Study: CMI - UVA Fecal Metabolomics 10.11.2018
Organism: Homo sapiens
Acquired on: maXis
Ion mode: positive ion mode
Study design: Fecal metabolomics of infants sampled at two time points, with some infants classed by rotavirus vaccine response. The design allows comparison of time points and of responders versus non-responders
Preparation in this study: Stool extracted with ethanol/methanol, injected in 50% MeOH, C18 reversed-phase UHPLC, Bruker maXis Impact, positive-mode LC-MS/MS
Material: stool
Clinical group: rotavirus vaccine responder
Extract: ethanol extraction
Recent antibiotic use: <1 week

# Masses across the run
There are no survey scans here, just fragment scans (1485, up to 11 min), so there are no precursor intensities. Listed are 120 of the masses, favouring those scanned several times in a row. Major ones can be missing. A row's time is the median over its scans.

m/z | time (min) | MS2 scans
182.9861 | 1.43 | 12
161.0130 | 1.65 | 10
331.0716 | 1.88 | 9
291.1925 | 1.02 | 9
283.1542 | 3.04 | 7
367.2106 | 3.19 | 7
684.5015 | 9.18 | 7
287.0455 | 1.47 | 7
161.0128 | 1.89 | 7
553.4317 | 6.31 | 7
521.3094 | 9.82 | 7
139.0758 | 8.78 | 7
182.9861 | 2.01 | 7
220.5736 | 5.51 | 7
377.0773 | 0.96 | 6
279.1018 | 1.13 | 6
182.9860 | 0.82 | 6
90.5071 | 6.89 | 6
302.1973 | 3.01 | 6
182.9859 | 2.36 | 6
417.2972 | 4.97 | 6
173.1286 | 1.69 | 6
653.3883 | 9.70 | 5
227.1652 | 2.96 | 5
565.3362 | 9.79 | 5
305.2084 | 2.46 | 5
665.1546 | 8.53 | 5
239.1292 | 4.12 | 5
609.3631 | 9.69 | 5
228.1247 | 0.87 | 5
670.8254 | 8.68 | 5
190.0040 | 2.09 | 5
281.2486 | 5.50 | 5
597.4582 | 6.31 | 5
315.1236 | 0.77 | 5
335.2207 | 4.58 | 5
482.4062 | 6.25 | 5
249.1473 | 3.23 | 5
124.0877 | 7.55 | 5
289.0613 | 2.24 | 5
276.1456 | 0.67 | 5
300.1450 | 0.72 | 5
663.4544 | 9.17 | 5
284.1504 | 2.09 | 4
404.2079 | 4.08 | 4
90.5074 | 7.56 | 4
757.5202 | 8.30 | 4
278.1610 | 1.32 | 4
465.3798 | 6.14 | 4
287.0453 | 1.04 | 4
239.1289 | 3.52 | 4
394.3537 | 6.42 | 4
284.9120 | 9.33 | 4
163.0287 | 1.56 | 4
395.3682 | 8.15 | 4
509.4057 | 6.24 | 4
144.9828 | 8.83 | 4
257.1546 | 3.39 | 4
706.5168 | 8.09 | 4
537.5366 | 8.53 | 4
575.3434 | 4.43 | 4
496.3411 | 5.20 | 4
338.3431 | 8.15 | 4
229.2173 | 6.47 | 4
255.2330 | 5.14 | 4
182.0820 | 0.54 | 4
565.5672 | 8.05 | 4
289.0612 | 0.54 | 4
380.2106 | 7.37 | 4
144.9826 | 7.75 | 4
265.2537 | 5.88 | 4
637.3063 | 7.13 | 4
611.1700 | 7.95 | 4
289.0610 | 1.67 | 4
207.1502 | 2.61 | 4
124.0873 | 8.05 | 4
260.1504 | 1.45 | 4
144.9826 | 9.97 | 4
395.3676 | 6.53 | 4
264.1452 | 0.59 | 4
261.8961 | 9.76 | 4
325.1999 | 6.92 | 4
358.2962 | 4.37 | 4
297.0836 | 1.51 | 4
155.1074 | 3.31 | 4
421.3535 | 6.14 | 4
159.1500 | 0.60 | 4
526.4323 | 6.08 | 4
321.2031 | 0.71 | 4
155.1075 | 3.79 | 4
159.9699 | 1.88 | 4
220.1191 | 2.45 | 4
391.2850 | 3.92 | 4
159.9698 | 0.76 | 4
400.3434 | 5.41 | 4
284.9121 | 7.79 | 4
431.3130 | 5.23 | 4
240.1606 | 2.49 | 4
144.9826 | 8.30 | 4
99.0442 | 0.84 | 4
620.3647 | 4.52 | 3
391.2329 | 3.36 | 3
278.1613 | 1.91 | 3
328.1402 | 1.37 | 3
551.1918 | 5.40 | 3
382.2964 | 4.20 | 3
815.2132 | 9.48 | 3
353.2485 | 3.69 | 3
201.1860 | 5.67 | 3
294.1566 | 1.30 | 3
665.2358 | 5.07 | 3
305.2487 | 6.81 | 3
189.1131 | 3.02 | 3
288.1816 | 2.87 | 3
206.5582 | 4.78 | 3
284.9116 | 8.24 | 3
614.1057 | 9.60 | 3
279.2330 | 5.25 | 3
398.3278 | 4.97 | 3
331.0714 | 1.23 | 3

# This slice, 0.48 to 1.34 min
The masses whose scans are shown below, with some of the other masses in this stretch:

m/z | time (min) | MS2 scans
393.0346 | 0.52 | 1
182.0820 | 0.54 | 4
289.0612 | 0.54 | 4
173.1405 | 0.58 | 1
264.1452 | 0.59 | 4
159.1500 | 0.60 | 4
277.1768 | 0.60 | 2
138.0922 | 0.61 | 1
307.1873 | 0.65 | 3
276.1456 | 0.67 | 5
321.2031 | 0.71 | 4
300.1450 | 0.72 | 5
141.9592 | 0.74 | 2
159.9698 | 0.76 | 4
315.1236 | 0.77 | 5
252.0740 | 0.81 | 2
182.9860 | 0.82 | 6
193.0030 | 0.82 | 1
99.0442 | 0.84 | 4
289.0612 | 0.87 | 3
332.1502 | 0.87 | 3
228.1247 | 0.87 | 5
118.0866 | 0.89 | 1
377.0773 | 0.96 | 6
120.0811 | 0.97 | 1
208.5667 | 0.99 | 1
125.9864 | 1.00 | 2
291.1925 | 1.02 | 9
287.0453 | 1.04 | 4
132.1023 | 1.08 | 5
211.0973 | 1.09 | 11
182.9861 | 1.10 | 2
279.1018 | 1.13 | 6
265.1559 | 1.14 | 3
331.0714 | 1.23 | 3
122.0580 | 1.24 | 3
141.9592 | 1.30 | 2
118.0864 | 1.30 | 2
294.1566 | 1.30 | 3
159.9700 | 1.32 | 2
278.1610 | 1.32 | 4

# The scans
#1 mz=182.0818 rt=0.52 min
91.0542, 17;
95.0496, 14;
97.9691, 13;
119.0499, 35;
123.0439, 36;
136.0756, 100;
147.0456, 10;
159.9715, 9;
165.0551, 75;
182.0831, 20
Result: The ion is C9H12NO3+.
Peaks:
  182.0831 = C9H12NO3+ (precursor)
  165.0551 = C9H9O3+ (loss of NH3)
  136.0756 = C8H10NO+ (loss of CH2O2)
  123.0439 = C7H7O2+ (loss of C2H5NO)
  119.0499 = C8H7O+ (loss of CH5NO2)
  95.0496 = C6H7O+ (loss of C3H5NO2)
  91.0542 = C7H7+ (loss of C2H5NO3)

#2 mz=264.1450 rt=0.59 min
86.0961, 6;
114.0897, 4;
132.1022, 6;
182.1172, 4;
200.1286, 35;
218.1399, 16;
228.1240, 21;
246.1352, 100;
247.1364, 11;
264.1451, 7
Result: C11H22NO6+; most likely C11H21NO6 as [M+H]+. No structure assigned. Class: Carboxylic acids and derivatives.
Peaks:
  264.1451 = C11H22NO6+ (precursor)
  246.1352 = C11H20NO5+ (loss of H2O)
  228.1240 = C11H18NO4+ (loss of 2 H2O)
  218.1399 = C10H20NO4+ (loss of CH2O2)
  200.1286 = C10H18NO3+ (loss of CH2O2 + H2O)
  132.1022 = C6H14NO2+
  86.0961 = C5H12N+
Ranked candidates for C11H21NO6 [M+H]+:
  0.19 CC(C)CC(NCC(=O)C(O)C(O)CO)C(=O)O
  0.11 CC(C)CC(NCC1(O)OCC(O)C1O)C(=O)O (in silico)
  0.04 CCC(C)C(NCC(=O)C(O)C(O)CO)C(=O)O
  0.66 something else

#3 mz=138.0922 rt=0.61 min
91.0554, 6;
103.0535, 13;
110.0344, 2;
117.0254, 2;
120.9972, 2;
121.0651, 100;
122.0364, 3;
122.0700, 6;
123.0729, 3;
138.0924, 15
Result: The ion is C8H12NO+. This scan alone may not settle the call.
Peaks:
  138.0924 = C8H12NO+ (precursor)
  121.0651 = C8H9O+ (loss of NH3)
  91.0554 = C7H7+ (loss of CH5NO)

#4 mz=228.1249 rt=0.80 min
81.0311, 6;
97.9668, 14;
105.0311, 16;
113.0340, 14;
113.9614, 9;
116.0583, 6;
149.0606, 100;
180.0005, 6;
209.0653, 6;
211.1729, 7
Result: The ion is C11H18NO4+. This scan alone may not settle the call.
Peaks:
  149.0606 = C9H9O2+
Ranked candidates for C11H14O4 [M+NH4]+:
  0.18 2-(2-Hydroxyethoxy)ethyl benzoate, O=C(OCCOCCO)c1ccccc1
  0.82 something else

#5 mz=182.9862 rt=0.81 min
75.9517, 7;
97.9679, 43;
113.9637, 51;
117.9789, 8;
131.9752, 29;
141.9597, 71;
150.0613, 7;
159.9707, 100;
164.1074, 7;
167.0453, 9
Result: Likely inorganic or metal-containing ion.

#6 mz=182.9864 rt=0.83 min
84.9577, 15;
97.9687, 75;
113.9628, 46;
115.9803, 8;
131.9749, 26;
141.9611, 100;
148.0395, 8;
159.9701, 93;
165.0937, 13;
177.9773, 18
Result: Likely inorganic or metal-containing ion.

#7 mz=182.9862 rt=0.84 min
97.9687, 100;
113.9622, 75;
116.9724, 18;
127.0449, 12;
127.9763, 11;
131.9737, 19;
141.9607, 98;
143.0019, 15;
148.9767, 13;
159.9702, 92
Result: Likely inorganic or metal-containing ion. This scan alone may not settle the call.

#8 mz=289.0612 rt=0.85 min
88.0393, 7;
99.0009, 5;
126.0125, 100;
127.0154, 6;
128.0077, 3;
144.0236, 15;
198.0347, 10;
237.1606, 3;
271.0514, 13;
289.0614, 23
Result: Precursor loses H2O to 271.0514. Candidate ion formulas, none certain: C9H13N4O5S+, score 0.65. Top candidate: [M+H]+ of C9H12N4O5S. Assuming C9H13N4O5S+: assigned ions: 271.0514 C9H11N4O4S+, 198.0347 C7H8N3O2S+, 144.0236 C4H6N3OS+, 126.0125 C4H4N3S+, 99.0009 C3H3N2S+, 88.0393 C3H6NO2+.

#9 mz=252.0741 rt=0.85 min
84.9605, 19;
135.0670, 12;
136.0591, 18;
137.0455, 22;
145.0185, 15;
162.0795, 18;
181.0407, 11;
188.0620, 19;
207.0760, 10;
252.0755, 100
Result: Low-mass fragments fit 135.0670 C6H7N4+.

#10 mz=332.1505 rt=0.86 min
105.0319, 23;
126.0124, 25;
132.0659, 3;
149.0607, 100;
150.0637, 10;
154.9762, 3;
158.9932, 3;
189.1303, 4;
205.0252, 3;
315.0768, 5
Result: Tentative composition C18H22NO5+. This scan alone may not settle the call.
Peaks:
  149.0607 = C9H9O2+

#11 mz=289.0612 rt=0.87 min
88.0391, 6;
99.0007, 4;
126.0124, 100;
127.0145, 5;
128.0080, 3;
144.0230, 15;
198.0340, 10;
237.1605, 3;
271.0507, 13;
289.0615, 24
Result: Precursor loses H2O to 271.0507. Candidate ion formulas, none certain: C9H13N4O5S+, score 0.79. Top candidate: [M+H]+ of C9H12N4O5S. Assuming C9H13N4O5S+: assigned product ions: 271.0507 C9H11N4O4S+, 198.0340 C7H8N3O2S+, 144.0230 C4H6N3OS+, 126.0124 C4H4N3S+, 99.0007 C3H3N2S+, 88.0391 C3H6NO2+.

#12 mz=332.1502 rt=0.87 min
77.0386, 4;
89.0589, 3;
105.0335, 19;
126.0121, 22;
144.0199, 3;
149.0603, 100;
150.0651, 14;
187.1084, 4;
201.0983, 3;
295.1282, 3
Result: Tentative composition C18H22NO5+. This scan alone may not settle the call.
Peaks:
  149.0603 = C9H9O2+
  105.0335 = C7H5O+
  77.0386 = C6H5+

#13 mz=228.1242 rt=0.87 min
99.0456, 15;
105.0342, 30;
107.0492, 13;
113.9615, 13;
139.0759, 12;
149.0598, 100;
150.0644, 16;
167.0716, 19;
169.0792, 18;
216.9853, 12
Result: Tentative composition C11H18NO4+.
Peaks:
  167.0716 = C9H11O3+ (loss of C2H7NO)
  149.0598 = C9H9O2+
  139.0759 = C8H11O2+ (loss of C3H7NO2)
  107.0492 = C7H7O+
  105.0342 = C7H5O+

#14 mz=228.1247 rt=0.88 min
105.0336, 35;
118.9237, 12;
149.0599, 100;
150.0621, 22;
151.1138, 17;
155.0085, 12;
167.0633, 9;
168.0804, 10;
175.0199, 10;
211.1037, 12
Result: Likely 2-(2-Hydroxyethoxy)ethyl benzoate, O=C(OCCOCCO)c1ccccc1 (C11H14O4, [M+NH4]+). This scan alone may not settle the call.
Peaks:
  149.0599 = C9H9O2+
  105.0336 = C7H5O+ benzoyl
Ranked candidates for C11H14O4 [M+NH4]+:
  0.77 2-(2-Hydroxyethoxy)ethyl benzoate, O=C(OCCOCCO)c1ccccc1
  0.23 something else

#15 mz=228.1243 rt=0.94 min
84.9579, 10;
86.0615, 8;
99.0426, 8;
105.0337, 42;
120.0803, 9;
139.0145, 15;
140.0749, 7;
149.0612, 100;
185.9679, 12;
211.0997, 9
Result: Tentative composition C11H18NO4+.
Peaks:
  149.0612 = C9H9O2+
  120.0803 = C8H10N+
  105.0337 = C7H5O+

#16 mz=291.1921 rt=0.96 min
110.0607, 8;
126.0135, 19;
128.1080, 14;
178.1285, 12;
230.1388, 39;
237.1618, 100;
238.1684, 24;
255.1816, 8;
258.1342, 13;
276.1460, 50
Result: The ion is C13H27N2O5+. This scan alone may not settle the call.

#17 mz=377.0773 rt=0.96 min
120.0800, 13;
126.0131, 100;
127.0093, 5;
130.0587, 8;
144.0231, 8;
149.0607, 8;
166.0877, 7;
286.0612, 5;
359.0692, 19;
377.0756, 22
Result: Candidate ion formulas, none certain: C12H17N4O8S+, score 0.18.

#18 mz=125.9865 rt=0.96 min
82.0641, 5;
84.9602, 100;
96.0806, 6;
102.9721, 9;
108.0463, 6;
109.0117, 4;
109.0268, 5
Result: Reads as calcium adduct ion (CaC3H4NO2+).

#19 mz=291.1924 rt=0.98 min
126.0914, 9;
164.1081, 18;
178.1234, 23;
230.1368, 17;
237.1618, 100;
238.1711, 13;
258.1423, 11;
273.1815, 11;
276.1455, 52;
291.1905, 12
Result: The ion is C13H27N2O5+. This scan alone may not settle the call.

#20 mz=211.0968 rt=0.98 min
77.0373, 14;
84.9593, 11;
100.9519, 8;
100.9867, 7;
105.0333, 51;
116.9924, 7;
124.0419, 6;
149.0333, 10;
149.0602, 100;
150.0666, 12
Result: C11H15O4+; most likely C11H14O4 as [M+H]+. No structure assigned. This scan alone may not settle the call.
Peaks:
  149.0602 = C9H9O2+ (loss of C2H6O2)
  105.0333 = C7H5O+
  100.9867 = C3HO4+
Ranked candidates for C11H14O4 [M+H]+:
  0.32 2-(2-Hydroxyethoxy)ethyl benzoate, O=C(OCCOCCO)c1ccccc1
  0.16 2-(methoxymethoxy)ethyl benzoate, COCOCCOC(=O)c1ccccc1
  0.52 something else

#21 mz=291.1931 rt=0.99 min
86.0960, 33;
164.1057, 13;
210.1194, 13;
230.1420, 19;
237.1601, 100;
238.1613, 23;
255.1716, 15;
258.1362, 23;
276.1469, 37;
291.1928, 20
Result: C13H27N2O5+; most likely C13H26N2O5 as [M+H]+. No structure assigned. This scan alone may not settle the call.
Peaks:
  291.1928 = C13H27N2O5+ (precursor)
  255.1716 = C13H23N2O3+ (loss of 2 H2O)
  237.1601 = C13H21N2O2+ (loss of 3 H2O)
  86.0960 = C5H12N+

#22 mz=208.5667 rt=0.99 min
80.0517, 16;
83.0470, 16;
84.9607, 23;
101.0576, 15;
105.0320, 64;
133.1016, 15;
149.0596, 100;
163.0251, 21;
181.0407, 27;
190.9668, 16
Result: No confident match or formula.

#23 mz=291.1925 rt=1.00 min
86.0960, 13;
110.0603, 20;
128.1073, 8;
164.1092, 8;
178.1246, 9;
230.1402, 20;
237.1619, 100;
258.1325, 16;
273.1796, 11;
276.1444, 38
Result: The ion is C13H27N2O5+. This scan alone may not settle the call.

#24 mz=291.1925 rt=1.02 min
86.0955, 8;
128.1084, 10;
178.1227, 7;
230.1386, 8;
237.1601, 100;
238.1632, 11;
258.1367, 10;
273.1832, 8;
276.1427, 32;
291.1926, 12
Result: Precursor loses 3 H2O to 237.1601.

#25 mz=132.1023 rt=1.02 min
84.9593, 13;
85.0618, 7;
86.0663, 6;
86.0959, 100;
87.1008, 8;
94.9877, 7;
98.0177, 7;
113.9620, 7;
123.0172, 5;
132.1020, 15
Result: C6H14NO2+; most likely C6H13NO2 as [M+H]+. No structure assigned. This scan alone may not settle the call.
Peaks:
  132.1020 = C6H14NO2+ (precursor)
  86.0959 = C5H12N+ (loss of CH2O2)
Ranked candidates for C6H13NO2 [M+H]+:
  0.44 Leucine, CC(C)CC(N)C(=O)O
  0.06 Isoleucine, CCC(C)C(N)C(=O)O
  0.50 something else

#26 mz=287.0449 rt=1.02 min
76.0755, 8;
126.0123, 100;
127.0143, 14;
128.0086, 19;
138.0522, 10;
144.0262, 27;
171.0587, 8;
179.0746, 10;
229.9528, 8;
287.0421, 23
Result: Low-mass fragments fit 76.0755 C3H10NO+.

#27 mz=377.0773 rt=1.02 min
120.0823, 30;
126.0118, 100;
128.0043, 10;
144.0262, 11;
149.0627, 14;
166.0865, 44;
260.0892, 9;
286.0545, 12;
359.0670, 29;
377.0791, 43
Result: Precursor loses H2O to 359.0670.

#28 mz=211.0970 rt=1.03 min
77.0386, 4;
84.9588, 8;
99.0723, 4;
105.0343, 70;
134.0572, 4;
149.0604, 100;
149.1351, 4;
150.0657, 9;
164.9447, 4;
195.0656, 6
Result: Likely 2-(2-Hydroxyethoxy)ethyl benzoate, O=C(OCCOCCO)c1ccccc1 (C11H14O4, [M+H]+). This scan alone may not settle the call.
Peaks:
  195.0656 = C10H11O4+ (loss of CH4)
  149.0604 = C9H9O2+ (loss of C2H6O2)
  105.0343 = C7H5O+ benzoyl
Ranked candidates for C11H14O4 [M+H]+:
  0.77 2-(2-Hydroxyethoxy)ethyl benzoate, O=C(OCCOCCO)c1ccccc1
  0.23 something else

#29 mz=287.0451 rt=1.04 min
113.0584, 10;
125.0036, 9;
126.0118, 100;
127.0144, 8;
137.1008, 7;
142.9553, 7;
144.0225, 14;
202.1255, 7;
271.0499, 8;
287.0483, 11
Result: Candidate ion formulas, none certain: C9H11N4O5S+, score 0.15.

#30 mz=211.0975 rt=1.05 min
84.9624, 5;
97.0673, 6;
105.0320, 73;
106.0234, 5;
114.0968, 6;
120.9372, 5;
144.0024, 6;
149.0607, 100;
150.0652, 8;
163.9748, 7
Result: C11H15O4+; most likely C11H14O4 as [M+H]+. No structure assigned. This scan alone may not settle the call.
Peaks:
  149.0607 = C9H9O2+ (loss of C2H6O2)
Ranked candidates for C11H14O4 [M+H]+:
  0.39 2-(2-Hydroxyethoxy)ethyl benzoate, O=C(OCCOCCO)c1ccccc1
  0.04 2-(methoxymethoxy)ethyl benzoate, COCOCCOC(=O)c1ccccc1
  0.57 something else

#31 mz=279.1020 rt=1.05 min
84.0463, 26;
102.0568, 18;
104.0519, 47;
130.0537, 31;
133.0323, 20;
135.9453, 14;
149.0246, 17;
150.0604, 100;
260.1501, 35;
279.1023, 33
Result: The ion is C10H19N2O5S+. Some main peaks are unassigned, so the spectrum may be mixed.

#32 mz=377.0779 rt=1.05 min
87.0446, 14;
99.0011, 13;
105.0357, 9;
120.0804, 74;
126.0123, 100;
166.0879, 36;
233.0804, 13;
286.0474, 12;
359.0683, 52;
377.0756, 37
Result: Precursor loses H2O to 359.0683. Low-mass fragments fit 87.0446 C4H7O2+.

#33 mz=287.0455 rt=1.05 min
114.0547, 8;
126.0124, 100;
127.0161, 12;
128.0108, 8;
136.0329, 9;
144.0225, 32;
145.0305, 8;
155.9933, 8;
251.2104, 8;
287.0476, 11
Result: Tentative composition C9H11N4O5S+.
Peaks:
  287.0476 = C9H11N4O5S+ (precursor)
  144.0225 = C4H6N3OS+
  126.0124 = C4H4N3S+
  114.0547 = C5H8NO2+

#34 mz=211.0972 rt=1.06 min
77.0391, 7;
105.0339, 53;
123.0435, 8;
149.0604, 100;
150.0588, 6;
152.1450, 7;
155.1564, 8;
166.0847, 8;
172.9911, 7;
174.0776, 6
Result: C11H15O4+; most likely C11H14O4 as [M+H]+. No structure assigned.
Peaks:
  149.0604 = C9H9O2+ (loss of C2H6O2)
  123.0435 = C7H7O2+ (loss of C4H8O2)
  105.0339 = C7H5O+
  77.0391 = C6H5+
Ranked candidates for C11H14O4 [M+H]+:
  0.29 2-(2-Hydroxyethoxy)ethyl benzoate, O=C(OCCOCCO)c1ccccc1
  0.71 something else

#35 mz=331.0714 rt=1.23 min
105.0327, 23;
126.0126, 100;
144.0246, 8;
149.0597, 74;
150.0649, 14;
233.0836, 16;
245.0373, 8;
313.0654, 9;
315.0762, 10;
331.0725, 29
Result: Tentative composition C11H15N4O6S+.
Peaks:
  331.0725 = C11H15N4O6S+ (precursor)
  149.0597 = C9H9O2+
  126.0126 = C4H4N3S+
  105.0327 = C5H3N3+•
Ranked candidates for C11H14N4O6S [M+H]+:
  0.13 CC(C)(ON=C(C(=O)NCC(=O)O)c1csc(N)n1)C(=O)O (in silico)
  0.87 something else

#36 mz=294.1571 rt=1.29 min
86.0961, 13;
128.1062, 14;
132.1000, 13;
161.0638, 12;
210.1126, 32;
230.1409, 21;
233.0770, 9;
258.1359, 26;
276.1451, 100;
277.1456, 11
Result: Tentative composition C12H24NO7+. This scan alone may not settle the call.
Peaks:
  276.1451 = C12H22NO6+ (loss of H2O)
  210.1126 = C11H16NO3+
  86.0961 = C5H12N+

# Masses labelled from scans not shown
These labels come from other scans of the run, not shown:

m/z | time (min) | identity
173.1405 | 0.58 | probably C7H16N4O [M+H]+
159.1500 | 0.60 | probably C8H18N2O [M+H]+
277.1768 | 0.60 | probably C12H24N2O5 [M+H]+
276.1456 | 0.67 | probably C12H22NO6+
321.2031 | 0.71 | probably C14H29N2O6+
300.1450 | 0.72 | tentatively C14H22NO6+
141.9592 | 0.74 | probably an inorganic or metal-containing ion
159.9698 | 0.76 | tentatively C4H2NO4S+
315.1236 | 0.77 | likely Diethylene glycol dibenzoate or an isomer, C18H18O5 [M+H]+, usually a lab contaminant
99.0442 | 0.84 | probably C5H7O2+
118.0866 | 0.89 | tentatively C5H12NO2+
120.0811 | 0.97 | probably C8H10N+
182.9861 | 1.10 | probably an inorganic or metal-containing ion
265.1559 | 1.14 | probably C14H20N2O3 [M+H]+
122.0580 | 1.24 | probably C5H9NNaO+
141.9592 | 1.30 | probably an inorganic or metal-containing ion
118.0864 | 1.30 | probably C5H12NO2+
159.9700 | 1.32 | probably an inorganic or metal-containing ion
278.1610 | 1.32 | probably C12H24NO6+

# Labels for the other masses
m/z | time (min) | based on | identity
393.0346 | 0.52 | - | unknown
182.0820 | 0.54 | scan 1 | C9H12NO3+
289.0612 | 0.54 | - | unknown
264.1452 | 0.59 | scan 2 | probably C11H21NO6 [M+H]+
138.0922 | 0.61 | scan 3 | probably C8H12NO+
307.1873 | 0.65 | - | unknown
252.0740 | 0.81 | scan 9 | unknown
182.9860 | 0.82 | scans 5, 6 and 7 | probably an inorganic or metal-containing ion
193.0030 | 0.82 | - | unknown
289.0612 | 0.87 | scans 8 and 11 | unknown
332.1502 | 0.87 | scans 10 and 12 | tentatively C18H22NO5+
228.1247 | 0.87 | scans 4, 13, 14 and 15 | likely 2-(2-Hydroxyethoxy)ethyl benzoate, C11H14O4 [M+NH4]+, usually a lab contaminant
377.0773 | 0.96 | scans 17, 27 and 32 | unknown
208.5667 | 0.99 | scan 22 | unknown
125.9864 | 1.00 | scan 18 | probably a calcium adduct ion
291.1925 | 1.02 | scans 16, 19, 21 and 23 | probably C13H26N2O5 [M+H]+
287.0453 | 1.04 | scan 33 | tentatively C9H11N4O5S+
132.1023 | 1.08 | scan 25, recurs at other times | probably C6H13NO2 [M+H]+ (perhaps background, or a peak's tail)
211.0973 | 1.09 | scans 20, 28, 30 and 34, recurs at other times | likely 2-(2-Hydroxyethoxy)ethyl benzoate, C11H14O4 [M+H]+, usually a lab contaminant (perhaps background, or a peak's tail)
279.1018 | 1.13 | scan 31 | probably C10H19N2O5S+ (the spectrum may be mixed)
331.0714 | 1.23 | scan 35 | tentatively C11H15N4O6S+
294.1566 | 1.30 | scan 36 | tentatively C12H24NO7+